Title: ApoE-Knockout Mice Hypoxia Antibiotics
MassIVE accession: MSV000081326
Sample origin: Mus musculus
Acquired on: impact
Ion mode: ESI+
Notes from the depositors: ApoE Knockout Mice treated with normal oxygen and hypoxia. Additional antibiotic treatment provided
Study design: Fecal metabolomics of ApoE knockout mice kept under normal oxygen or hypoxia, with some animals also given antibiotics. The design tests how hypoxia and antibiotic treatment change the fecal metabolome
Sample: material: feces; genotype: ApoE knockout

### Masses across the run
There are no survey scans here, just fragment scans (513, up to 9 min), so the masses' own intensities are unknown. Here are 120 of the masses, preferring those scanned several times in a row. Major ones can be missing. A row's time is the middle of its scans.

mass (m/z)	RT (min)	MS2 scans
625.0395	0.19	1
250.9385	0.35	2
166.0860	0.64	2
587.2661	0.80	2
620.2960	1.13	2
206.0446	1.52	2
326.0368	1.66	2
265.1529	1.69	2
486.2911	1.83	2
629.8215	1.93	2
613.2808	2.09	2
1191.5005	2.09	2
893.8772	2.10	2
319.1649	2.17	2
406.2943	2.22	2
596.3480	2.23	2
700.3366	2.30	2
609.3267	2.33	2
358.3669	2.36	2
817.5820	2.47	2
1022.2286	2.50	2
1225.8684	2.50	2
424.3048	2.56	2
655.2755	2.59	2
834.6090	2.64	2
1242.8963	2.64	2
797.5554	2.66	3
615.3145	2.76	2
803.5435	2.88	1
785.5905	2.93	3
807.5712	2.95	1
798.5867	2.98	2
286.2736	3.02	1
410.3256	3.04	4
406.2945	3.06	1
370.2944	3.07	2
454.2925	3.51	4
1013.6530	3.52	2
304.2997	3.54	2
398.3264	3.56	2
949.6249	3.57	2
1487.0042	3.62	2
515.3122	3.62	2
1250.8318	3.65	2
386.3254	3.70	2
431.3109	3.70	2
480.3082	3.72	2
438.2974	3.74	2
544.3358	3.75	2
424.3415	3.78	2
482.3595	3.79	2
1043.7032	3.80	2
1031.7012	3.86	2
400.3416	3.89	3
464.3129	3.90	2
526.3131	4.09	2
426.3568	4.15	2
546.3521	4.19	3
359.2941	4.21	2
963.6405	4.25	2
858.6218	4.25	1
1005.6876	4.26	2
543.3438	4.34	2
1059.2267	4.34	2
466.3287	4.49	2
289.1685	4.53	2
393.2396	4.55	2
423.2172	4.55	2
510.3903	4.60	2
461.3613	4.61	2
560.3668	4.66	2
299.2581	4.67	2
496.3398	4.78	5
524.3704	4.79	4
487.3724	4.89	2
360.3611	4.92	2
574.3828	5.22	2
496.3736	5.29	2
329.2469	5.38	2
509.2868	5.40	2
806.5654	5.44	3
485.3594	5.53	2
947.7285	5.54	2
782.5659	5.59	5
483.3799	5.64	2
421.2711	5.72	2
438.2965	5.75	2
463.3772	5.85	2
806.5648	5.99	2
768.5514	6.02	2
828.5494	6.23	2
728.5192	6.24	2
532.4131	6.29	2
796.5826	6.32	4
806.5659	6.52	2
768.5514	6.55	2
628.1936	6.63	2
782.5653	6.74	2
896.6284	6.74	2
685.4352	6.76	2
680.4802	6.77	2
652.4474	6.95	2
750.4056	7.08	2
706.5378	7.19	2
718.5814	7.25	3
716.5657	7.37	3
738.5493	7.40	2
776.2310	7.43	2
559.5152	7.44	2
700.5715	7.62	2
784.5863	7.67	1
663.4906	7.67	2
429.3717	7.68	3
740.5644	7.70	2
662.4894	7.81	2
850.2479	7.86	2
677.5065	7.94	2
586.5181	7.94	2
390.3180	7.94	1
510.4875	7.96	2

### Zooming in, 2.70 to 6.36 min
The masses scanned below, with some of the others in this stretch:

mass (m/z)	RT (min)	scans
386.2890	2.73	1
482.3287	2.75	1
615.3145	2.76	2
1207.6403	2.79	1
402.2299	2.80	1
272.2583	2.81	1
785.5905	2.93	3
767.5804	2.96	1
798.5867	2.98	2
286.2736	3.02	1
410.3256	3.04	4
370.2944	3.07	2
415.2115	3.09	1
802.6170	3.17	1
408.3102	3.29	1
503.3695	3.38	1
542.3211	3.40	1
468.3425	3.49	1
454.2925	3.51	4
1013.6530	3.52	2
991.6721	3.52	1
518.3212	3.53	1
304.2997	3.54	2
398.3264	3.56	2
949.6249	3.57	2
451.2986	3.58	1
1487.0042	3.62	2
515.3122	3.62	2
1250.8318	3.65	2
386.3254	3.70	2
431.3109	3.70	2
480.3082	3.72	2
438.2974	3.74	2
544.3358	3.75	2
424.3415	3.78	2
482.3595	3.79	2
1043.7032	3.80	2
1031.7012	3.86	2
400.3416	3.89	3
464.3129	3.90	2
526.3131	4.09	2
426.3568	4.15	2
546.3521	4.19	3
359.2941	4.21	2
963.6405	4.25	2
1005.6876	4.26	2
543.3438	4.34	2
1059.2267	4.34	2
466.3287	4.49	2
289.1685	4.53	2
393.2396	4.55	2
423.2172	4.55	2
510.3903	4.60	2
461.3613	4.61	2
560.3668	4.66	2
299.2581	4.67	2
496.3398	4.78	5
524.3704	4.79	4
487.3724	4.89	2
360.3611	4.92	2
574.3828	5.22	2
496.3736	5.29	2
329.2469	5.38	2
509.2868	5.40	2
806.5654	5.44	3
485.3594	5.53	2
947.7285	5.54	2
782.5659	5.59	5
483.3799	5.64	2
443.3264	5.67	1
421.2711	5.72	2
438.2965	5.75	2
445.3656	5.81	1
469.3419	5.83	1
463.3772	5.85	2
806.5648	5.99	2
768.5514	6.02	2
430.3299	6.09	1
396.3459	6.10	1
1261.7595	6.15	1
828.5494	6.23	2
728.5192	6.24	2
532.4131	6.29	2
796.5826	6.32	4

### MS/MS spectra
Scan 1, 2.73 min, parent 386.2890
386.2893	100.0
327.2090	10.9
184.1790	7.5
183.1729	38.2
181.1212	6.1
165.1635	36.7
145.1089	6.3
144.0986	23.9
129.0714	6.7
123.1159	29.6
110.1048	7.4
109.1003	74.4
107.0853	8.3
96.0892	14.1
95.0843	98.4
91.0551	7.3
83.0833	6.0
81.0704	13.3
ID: The ion is C21H40NO5+. This scan alone may not settle the call.
Assigned peaks: 386.2893 C21H40NO5+ (precursor); 183.1729 C12H23O+; 181.1212 C11H17O2+; 165.1635 C12H21+; 123.1159 C9H15+; 109.1003 C8H13+; 107.0853 C8H11+; 95.0843 C7H11+; 81.0704 C6H9+
Possible structures for C21H36O5 [M+NH4]+ (probability): Carboprost, CCCCCC(C)(O)C=CC1C(O)CC(O)C1CC=CCCCC(=O)O (7%); COC(=O)C(C)C1CCC(C)(CCC2=C(C)C(OC)CCC2(C)C)OO1 (6%); not listed (87%)

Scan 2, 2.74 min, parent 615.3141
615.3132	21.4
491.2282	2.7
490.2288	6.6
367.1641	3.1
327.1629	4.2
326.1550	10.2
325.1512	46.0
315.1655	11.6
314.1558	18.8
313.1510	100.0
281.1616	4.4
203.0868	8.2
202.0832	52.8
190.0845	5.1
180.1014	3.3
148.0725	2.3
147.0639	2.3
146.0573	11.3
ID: [M+Na]+ of C33H44N4O6; best candidate, uncertain: Urobilinogen, CCC1=C(C)C(Cc2[nH]c(Cc3[nH]c(CC4NC(=O)C(C)=C4CC)c(C)c3CCC(=O)O)c(CCC(=O)O)c2C)NC1=O. Likely class: Tetrapyrroles and derivatives.
Assigned peaks: 615.3132 C33H44N4NaO6+ (precursor); 490.2288 C26H33N3NaO5+ (C7H11NO lost); 327.1629 C12H24N4NaO5+; 325.1512 C17H22N2NaO3+; 313.1510 C16H22N2NaO3+; 281.1616 C16H22N2NaO+; 202.0832 C10H13NNaO2+; 190.0845 C11H12NO2+; 146.0573 C7H9NNaO+
Possible structures for C33H44N4O6 [M+Na]+ (probability): Urobilinogen, CCC1=C(C)C(Cc2[nH]c(Cc3[nH]c(CC4NC(=O)C(C)=C4CC)c(C)c3CCC(=O)O)c(CCC(=O)O)c2C)NC1=O (57%); CCC1=C(C)C(Cc2[nH]c(Cc3[nH]c(CC4NC(=O)C(CC)=C4C)c(C)c3CCC(=O)O)c(CCC(=O)O)c2C)NC1=O (16%); not listed (27%)

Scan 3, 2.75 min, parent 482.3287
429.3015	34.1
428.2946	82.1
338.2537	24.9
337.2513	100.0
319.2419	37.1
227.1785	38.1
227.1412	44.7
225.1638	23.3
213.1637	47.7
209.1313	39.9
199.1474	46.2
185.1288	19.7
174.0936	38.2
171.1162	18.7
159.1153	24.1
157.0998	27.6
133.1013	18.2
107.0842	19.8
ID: [M+H]+ of C27H47NO4S; best candidate, uncertain: CSCCNC(=O)CCC(C)C1CCC2C3C(O)CC4CC(O)CCC4(C)C3CC(O)C12C. Likely class: Steroids and steroid derivatives.
Assigned peaks: 429.3015 C24H45O4S+ (C3H3N lost); 337.2513 C24H33O+; 319.2419 C24H31+; 227.1785 C17H23+; 227.1412 C16H19O+; 225.1638 C17H21+; 213.1637 C16H21+; 209.1313 C16H17+; 199.1474 C15H19+; 174.0936 C8H16NOS+; 171.1162 C13H15+; 159.1153 C12H15+; 157.0998 C12H13+; 133.1013 C10H13+; 107.0842 C8H11+
Possible structures for C27H47NO4S [M+H]+ (probability): CSCCNC(=O)CCC(C)C1CCC2C3C(O)CC4CC(O)CCC4(C)C3CC(O)C12C (50%); CSCCNC(=O)CCC(C)C1CCC2C3C(O)C(O)C4CC(O)CCC4(C)C3CCC12C (9%); not listed (41%)

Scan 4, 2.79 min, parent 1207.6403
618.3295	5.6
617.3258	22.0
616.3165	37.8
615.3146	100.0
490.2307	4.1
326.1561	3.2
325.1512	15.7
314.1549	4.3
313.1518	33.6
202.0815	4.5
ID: Comes out with scan 2, and the two masses fit one molecule, C33H44N4O6, as [M+Na]+ there and [2M+Na]+ here. So this ion is probably C66H88N8NaO12+.

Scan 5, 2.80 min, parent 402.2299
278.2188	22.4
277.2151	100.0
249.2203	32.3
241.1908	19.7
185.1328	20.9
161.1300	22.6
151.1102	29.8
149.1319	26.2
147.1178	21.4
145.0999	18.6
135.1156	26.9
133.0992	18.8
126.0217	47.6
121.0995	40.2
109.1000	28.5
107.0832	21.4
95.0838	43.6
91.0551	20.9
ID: The ion is C20H36NO5S+. This scan alone may not settle the call.

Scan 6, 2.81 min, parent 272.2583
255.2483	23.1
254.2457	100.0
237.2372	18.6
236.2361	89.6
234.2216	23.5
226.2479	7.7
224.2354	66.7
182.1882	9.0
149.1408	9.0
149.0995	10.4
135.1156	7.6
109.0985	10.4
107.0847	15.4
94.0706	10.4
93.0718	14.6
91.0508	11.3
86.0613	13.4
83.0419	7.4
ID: Likely formula C16H33NO2 ([M+H]+, ion C16H34NO2+).

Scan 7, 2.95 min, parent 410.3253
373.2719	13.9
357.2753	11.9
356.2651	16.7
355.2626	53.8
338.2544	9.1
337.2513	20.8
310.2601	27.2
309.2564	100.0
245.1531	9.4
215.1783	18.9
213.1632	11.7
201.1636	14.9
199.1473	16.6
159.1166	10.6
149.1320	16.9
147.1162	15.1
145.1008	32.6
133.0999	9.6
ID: Tentatively Deoxycholic acid, CC(CCC(=O)O)C1CCC2C3CCC4CC(O)CCC4(C)C3CC(O)C12C or a related isomer (C24H40O4, [M+NH4]+). Likely class: Steroids and steroid derivatives.
Assigned peaks: 309.2564 C23H33+; 215.1783 C16H23+; 213.1632 C16H21+; 201.1636 C15H21+; 199.1473 C15H19+; 159.1166 C12H15+; 149.1320 C11H17+; 147.1162 C11H15+; 145.1008 C11H13+; 133.0999 C10H13+
Possible structures for C24H40O4 [M+NH4]+ (probability): Deoxycholic acid, CC(CCC(=O)O)C1CCC2C3CCC4CC(O)CCC4(C)C3CC(O)C12C (6%); CC(CCC(=O)O)C1CCC2C3CCC4CC(O)CCC4(C)C3C(O)CC12C (5%); 11beta,12beta-Dihydroxy-5beta-cholan-24-oic Acid, CC(CCC(=O)O)C1CCC2C3CCC4CCCCC4(C)C3C(O)C(O)C12C (4%); 3-keto Petromyzonol, CC(CCCO)C1CCC2C3C(O)CC4CC(=O)CCC4(C)C3CC(O)C12C (4%); CC(CCC(=O)O)C1CC(O)C2C3CCC4CC(O)CCC4(C)C3CCC12C (3%); not listed (78%)

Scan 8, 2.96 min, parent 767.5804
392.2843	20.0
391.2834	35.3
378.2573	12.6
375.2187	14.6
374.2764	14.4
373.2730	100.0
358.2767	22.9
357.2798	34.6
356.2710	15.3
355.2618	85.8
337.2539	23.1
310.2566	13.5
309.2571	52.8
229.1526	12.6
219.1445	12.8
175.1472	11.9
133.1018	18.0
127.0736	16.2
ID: Tentative composition C48H79O7+.

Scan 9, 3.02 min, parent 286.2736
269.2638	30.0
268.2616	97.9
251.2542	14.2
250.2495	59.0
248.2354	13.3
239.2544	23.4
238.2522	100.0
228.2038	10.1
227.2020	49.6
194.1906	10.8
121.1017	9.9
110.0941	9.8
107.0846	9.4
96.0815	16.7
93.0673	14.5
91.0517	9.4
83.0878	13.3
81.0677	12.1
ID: The ion is C17H36NO2+.

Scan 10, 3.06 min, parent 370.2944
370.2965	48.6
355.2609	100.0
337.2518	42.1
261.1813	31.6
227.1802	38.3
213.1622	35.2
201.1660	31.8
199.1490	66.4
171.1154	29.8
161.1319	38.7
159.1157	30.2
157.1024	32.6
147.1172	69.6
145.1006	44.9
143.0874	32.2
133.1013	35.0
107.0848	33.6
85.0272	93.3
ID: The ion is C21H40NO4+. This scan alone may not settle the call.

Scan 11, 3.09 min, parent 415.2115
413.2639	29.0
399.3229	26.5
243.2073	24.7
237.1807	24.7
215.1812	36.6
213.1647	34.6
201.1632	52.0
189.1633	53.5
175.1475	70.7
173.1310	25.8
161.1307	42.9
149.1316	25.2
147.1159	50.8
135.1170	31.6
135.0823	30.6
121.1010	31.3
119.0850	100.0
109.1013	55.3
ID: Tentative composition C24H31O6+.
Assigned peaks: 201.1632 C15H21+; 189.1633 C14H21+; 175.1475 C13H19+; 173.1310 C13H17+; 149.1316 C11H17+; 147.1159 C11H15+; 135.1170 C10H15+; 121.1010 C9H13+; 119.0850 C9H11+; 109.1013 C8H13+

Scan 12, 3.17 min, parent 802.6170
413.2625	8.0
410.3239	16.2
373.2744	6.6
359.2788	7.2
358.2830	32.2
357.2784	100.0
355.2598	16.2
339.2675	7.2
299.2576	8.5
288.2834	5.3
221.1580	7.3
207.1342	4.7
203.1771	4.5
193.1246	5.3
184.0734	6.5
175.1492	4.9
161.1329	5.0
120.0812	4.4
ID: [2M+NH4]+ of C24H40O4; probably ChenoDeoxyCholic acid, CC(CCC(=O)O)C1CCC2C3C(O)CC4CC(O)CCC4(C)C3CCC12C or a near isomer. Likely class: Steroids and steroid derivatives. This ion alone may not settle the call.
Assigned peaks: 410.3239 C24H44NO4+; 359.2788 C20H39O5+; 357.2784 C24H37O2+; 339.2675 C24H35O+; 299.2576 C18H35O3+; 120.0812 C8H10N+

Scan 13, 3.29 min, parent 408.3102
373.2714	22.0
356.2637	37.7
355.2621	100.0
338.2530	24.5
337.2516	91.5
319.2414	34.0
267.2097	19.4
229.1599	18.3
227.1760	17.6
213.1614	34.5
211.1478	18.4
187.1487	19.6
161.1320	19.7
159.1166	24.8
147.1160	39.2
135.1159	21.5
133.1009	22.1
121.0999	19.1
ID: Tentatively 7alpha-hydroxy-3-oxo-5beta-cholan-24-oate, CC(CCC(=O)O)C1CCC2C3C(O)CC4CC(=O)CCC4(C)C3CCC12C or a related isomer (C24H38O4, [M+NH4]+). Likely class: Steroids and steroid derivatives.
Assigned peaks: 373.2714 C24H37O3+ (H2O + NH3 lost); 355.2621 C24H35O2+ (2 H2O + NH3 lost); 337.2516 C24H33O+; 319.2414 C24H31+; 211.1478 C16H19+; 161.1320 C12H17+; 159.1166 C12H15+; 147.1160 C11H15+; 135.1159 C10H15+; 133.1009 C10H13+; 121.0999 C9H13+
Possible structures for C24H38O4 [M+NH4]+ (probability): 7alpha-hydroxy-3-oxo-5beta-cholan-24-oate, CC(CCC(=O)O)C1CCC2C3C(O)CC4CC(=O)CCC4(C)C3CCC12C (39%); 12alpha-hydroxy-3-oxo-5beta-cholan-24-oate, CC(CCC(=O)O)C1CCC2C3CCC4CC(=O)CCC4(C)C3CC(O)C12C (24%); 3beta-Hydroxy-11-oxo-5beta-cholan-24-oic Acid, CC(CCC(=O)O)C1CCC2C3CCC4CC(O)CCC4(C)C3C(=O)CC12C (6%); CC(CCC(=O)O)C1CCC2C3CC(=O)C4CC(O)CCC4(C)C3CCC12C (5%); not listed (26%)

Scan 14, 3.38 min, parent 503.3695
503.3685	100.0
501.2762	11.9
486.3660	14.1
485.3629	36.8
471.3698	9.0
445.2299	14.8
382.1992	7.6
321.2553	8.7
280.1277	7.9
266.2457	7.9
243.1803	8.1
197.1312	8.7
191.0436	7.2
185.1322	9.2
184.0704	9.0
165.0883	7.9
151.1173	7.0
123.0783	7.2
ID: No formula scored well. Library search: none.

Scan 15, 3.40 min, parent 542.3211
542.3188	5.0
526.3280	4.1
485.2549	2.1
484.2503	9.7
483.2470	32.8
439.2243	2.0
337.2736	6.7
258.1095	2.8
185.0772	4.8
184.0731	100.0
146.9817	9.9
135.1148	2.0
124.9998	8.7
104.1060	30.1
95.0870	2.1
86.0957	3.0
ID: Tentative composition C26H50NNaO7P+. Likely class: Glycerophospholipids.
Assigned peaks: 542.3188 C26H50NNaO7P+ (precursor); 483.2470 C23H41NaO7P+ (C3H9N lost); 146.9817 C2H5NaO4P+; 104.1060 C5H14NO+

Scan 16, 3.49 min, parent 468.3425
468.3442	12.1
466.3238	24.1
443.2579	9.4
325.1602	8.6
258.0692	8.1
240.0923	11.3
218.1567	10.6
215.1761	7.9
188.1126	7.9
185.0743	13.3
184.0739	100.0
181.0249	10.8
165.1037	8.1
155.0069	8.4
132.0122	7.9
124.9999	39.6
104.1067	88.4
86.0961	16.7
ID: Low-mass fragments fit 104.1067 C5H14NO+, 86.0961 C5H12N+. No formula scored well. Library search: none.

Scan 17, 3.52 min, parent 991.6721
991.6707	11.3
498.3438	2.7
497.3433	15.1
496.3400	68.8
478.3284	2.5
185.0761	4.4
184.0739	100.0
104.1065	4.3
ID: The ion is C48H101N2O14P2+.

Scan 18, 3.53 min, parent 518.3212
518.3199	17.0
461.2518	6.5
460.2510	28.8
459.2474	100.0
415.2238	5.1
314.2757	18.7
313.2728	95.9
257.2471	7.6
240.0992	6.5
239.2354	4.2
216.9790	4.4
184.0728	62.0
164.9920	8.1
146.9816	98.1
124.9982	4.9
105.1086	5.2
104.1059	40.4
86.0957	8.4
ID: [M+Na]+ of C24H50NO7P. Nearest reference: LPC 16:0; the fit is partial.
Assigned peaks: 518.3199 C24H50NNaO7P+ (precursor); 459.2474 C21H41NaO7P+ (C3H9N lost); 313.2728 C19H37O3+; 146.9816 C2H5NaO4P+; 104.1059 C5H14NO+; 86.0957 C5H12N+

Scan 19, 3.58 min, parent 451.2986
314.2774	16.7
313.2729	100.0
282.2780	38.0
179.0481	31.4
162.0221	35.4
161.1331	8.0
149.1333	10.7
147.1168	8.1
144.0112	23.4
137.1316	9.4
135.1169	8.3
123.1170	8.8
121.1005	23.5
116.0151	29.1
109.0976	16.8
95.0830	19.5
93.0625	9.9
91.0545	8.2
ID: Low-mass fragments fit 137.1316 C10H17+, 121.1005 C9H13+. No formula scored well. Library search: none.

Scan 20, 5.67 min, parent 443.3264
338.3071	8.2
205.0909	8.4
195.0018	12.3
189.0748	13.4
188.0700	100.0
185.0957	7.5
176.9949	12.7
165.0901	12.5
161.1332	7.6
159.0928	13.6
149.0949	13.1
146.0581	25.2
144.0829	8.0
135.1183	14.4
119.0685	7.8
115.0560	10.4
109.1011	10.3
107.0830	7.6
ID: Likely formula C27H42N2O3 ([M+H]+, ion C27H43N2O3+). Likely class: Carboxylic acids and derivatives.
Assigned peaks: 188.0700 C11H10NO2+; 185.0957 C13H13O+; 165.0901 C10H13O2+; 149.0949 C10H13O+; 109.1011 C8H13+

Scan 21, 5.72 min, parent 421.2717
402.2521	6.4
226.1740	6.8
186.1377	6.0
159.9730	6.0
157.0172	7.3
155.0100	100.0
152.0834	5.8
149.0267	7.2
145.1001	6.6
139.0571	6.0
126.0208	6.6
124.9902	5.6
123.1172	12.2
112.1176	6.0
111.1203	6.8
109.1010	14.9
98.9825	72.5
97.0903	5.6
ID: A weak lead: LPA O-18:2, C21H41O6P, [M+H]+. This scan alone may not settle the call.
Assigned peaks: 155.0100 C3H8O5P+; 145.1001 C11H13+; 123.1172 C9H15+; 109.1010 C8H13+

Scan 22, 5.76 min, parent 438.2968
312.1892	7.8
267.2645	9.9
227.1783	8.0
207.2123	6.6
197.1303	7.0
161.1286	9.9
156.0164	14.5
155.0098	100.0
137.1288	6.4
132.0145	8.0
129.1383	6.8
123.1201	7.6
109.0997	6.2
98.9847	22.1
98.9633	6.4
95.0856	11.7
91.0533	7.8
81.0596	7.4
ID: Comes out with scan 21, and together they fit one molecule, C21H41O6P, as [M+H]+ there and [M+NH4]+ here. That would make the ion C21H45NO6P+.
Assigned peaks: 227.1783 C17H23+; 197.1303 C8H22O3P+; 155.0098 C3H8O5P+; 98.9847 H4O4P+; 95.0856 C7H11+; 91.0533 C7H7+

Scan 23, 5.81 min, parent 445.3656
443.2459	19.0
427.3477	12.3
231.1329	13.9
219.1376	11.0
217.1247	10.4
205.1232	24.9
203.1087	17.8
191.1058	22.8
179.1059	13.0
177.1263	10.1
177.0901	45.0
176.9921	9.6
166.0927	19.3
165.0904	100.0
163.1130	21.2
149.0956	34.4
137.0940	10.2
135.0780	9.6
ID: The ion is C29H49O3+. This scan alone may not settle the call.
Assigned peaks: 219.1376 C14H19O2+; 191.1058 C12H15O2+; 179.1059 C11H15O2+; 177.1263 C12H17O+; 177.0901 C11H13O2+; 165.0904 C10H13O2+; 149.0956 C10H13O+

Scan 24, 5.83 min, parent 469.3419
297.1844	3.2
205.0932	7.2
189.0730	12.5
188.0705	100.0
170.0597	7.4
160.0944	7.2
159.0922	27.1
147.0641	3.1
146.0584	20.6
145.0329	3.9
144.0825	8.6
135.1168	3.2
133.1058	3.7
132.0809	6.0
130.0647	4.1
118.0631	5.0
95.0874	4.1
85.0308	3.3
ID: Likely the lipid FA 18:1 amide of tryptophan (C29H44N2O3, [M+H]+). This scan alone may not settle the call.
Assigned peaks: 188.0705 C11H10NO2+; 170.0597 C11H8NO+; 132.0809 C9H10N+; 130.0647 C9H8N+

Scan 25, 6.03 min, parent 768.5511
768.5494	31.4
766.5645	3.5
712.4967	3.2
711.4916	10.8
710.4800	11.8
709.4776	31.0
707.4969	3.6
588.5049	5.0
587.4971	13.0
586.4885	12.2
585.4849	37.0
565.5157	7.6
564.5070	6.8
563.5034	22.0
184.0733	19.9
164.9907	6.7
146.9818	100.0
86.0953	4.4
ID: Likely formula C41H80NO8P ([M+Na]+, ion C41H80NNaO8P+). Likely class: Glycerophospholipids.
Assigned peaks: 768.5494 C41H80NNaO8P+ (precursor); 711.4916 C38H73NaO8P+ (C3H7N lost); 587.4971 C36H68NaO4+ (C5H12NO4P lost); 563.5034 C39H65NO+•; 164.9907 C2H7NaO5P+; 146.9818 C2H5NaO4P+; 86.0953 C5H12N+

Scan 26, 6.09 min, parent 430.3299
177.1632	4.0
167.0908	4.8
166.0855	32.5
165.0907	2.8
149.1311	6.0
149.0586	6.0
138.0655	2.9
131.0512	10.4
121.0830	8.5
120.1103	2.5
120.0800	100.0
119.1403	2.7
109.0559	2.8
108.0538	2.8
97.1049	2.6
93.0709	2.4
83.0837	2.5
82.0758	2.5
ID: The ion is C27H44NO3+. This scan alone may not settle the call.
Assigned peaks: 177.1632 C13H21+; 166.0855 C9H12NO2+; 149.1311 C11H17+; 149.0586 C9H9O2+; 120.0800 C8H10N+

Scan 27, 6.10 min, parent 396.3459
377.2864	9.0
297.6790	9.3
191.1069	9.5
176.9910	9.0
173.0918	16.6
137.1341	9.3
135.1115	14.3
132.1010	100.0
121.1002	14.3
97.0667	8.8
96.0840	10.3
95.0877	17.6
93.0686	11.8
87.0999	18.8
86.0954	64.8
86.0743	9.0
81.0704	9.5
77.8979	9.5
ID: A weak lead: FA 18:1 amide of leucine, C24H45NO3, [M+H]+.
Assigned peaks: 132.1010 C6H14NO2+; 121.1002 C9H13+; 93.0686 C7H9+; 86.0954 C5H12N+; 81.0704 C6H9+

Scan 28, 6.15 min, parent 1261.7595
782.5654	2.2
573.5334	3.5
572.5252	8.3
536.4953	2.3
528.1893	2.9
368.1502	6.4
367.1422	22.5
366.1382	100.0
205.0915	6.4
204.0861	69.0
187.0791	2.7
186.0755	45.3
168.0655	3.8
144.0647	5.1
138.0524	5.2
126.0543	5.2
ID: Low-mass fragments fit 144.0647 C6H10NO3+, 126.0543 C6H8NO2+. No formula scored well. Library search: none.

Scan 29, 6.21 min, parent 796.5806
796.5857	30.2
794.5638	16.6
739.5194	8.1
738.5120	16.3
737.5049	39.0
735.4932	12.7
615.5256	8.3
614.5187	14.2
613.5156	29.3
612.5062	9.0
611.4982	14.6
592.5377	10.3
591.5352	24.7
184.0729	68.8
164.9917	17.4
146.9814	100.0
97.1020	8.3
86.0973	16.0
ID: The ion is C45H83NO8P+. This scan alone may not settle the call.

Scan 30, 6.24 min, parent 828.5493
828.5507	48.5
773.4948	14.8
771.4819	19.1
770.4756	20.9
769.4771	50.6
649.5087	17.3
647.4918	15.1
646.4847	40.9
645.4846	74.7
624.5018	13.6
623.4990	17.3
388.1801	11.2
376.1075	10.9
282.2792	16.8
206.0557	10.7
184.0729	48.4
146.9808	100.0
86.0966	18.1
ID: Likely the lipid PC 38:6 (C46H80NO8P, [M+Na]+).
Assigned peaks: 828.5507 C46H80NNaO8P+ (precursor); 773.4948 C42H73NNaO8P+•; 769.4771 C43H71NaO8P+ (C3H9N lost); 206.0557 C11H10O4+•; 146.9808 C2H5NaO4P+; 86.0966 C5H12N+

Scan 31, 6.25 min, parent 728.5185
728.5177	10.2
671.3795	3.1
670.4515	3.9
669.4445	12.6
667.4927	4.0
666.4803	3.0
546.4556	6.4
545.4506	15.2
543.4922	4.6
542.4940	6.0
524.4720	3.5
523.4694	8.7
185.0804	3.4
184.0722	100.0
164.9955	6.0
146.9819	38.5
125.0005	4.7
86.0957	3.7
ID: Tentative composition C38H76NNaO8P+. Likely class: Glycerophospholipids.
Assigned peaks: 728.5177 C38H76NNaO8P+ (precursor); 669.4445 C35H67NaO8P+ (C3H9N lost); 545.4506 C33H62NaO4+ (C5H14NO4P lost); 523.4694 C33H63O4+; 146.9819 C2H5NaO4P+

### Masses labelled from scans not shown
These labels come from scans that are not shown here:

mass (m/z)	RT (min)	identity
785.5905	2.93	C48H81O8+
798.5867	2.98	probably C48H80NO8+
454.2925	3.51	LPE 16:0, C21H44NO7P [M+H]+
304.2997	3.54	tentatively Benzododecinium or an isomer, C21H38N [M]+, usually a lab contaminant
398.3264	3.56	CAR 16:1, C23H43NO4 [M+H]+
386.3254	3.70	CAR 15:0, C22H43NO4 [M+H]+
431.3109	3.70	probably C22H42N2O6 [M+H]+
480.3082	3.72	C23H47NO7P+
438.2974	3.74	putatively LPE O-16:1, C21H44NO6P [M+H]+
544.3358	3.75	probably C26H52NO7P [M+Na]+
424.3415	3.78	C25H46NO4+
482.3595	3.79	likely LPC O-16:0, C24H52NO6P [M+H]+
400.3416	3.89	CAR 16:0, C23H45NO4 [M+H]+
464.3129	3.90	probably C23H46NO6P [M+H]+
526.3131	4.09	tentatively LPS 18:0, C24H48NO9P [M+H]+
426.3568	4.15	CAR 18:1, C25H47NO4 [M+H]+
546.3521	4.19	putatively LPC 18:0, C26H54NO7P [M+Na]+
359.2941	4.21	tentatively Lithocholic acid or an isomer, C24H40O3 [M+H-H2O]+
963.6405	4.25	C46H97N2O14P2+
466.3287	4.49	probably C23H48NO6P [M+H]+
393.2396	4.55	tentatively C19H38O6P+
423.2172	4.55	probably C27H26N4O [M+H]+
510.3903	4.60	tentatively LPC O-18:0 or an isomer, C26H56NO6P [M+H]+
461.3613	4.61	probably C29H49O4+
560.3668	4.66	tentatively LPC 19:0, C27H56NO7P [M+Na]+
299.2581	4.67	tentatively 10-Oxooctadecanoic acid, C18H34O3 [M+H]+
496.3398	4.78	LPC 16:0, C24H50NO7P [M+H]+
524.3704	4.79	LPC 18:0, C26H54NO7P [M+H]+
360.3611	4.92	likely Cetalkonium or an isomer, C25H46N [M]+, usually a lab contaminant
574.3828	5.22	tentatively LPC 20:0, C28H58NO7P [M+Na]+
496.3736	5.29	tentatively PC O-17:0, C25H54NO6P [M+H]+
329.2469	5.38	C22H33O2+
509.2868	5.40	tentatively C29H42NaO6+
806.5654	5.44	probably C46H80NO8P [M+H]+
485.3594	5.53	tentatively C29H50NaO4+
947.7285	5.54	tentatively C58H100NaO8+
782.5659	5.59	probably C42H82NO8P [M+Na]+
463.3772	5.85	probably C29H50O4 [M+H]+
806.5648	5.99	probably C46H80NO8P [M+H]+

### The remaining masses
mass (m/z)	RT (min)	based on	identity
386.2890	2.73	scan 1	probably C21H40NO5+
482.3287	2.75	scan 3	tentatively CSCCNC(=O)CCC(C)C1CCC2C3C(O)CC4CC(O)CCC4(C)C3CC(O)C12C, C27H47NO4S [M+H]+
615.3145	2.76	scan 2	tentatively Urobilinogen, C33H44N4O6 [M+Na]+
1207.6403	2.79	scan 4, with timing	probably [2M+Na]+ of the molecule that gives 615.3145 (tentatively Urobilinogen)
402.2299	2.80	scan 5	probably C20H36NO5S+
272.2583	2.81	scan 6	probably C16H33NO2 [M+H]+
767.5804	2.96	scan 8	tentatively C48H79O7+
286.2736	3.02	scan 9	probably C17H36NO2+
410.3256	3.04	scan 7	tentatively Deoxycholic acid or an isomer, C24H40O4 [M+NH4]+
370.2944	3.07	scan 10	probably C21H40NO4+
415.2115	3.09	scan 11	tentatively C24H31O6+
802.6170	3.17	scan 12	likely ChenoDeoxyCholic acid or an isomer, C24H40O4 [2M+NH4]+
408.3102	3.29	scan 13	tentatively 7alpha-hydroxy-3-oxo-5beta-cholan-24-oate or an isomer, C24H38O4 [M+NH4]+
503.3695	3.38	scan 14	not assigned
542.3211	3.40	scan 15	tentatively C26H50NNaO7P+
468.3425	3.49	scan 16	not assigned
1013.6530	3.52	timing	probably [2M+Na]+ of the molecule that gives 518.3212 (tentatively LPC 16:0 or an isomer)
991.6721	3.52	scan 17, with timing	probably [2M+H]+ of the molecule that gives 518.3212 (tentatively LPC 16:0 or an isomer)
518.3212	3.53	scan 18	tentatively LPC 16:0 or an isomer, C24H50NO7P [M+Na]+
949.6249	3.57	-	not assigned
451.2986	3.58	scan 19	not assigned
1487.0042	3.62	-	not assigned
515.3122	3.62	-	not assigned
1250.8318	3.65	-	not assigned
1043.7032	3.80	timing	probably [2M+H]+ of the molecule that gives 544.3358 (C26H52NO7P)
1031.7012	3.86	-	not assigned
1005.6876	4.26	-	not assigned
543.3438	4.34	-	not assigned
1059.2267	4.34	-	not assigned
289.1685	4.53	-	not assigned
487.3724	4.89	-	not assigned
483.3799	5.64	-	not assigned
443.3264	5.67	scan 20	probably C27H42N2O3 [M+H]+
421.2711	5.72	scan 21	tentatively LPA O-18:2, C21H41O6P [M+H]+
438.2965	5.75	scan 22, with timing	probably [M+NH4]+ of the molecule that gives 421.2711 (tentatively LPA O-18:2)
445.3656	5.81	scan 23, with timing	probably [M+H-H2O]+ of the molecule that gives 463.3772 (C29H50O4)
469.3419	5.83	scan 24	likely FA 18:1 amide of tryptophan, C29H44N2O3 [M+H]+
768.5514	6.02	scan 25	probably C41H80NO8P [M+Na]+
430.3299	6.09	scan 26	probably C27H44NO3+
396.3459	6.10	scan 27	tentatively FA 18:1 amide of leucine, C24H45NO3 [M+H]+
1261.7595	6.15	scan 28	not assigned
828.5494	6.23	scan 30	likely PC 38:6, C46H80NO8P [M+Na]+
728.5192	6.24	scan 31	tentatively C38H76NNaO8P+
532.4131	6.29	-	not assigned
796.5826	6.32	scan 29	probably C45H83NO8P+

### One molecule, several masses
- At 2.76 min, 2 masses probably come from one molecule, tentatively Urobilinogen (C33H44N4O6): 615.3145 [M+Na]+ and 1207.6403 [2M+Na]+.
- At 3.53 min, 3 masses probably come from one molecule, tentatively LPC 16:0 or an isomer (C24H50NO7P): 518.3212 [M+Na]+, 991.6721 [2M+H]+ and 1013.6530 [2M+Na]+.
- At 3.75 min, 2 masses probably come from one molecule, C26H52NO7P: 544.3358 [M+Na]+ and 1043.7032 [2M+H]+.
- At 5.72 min, 2 masses probably come from one molecule, tentatively LPA O-18:2 (C21H41O6P): 421.2711 [M+H]+ and 438.2965 [M+NH4]+.
- At 5.85 min, 2 masses probably come from one molecule, C29H50O4: 463.3772 [M+H]+ and 445.3656 [M+H-H2O]+.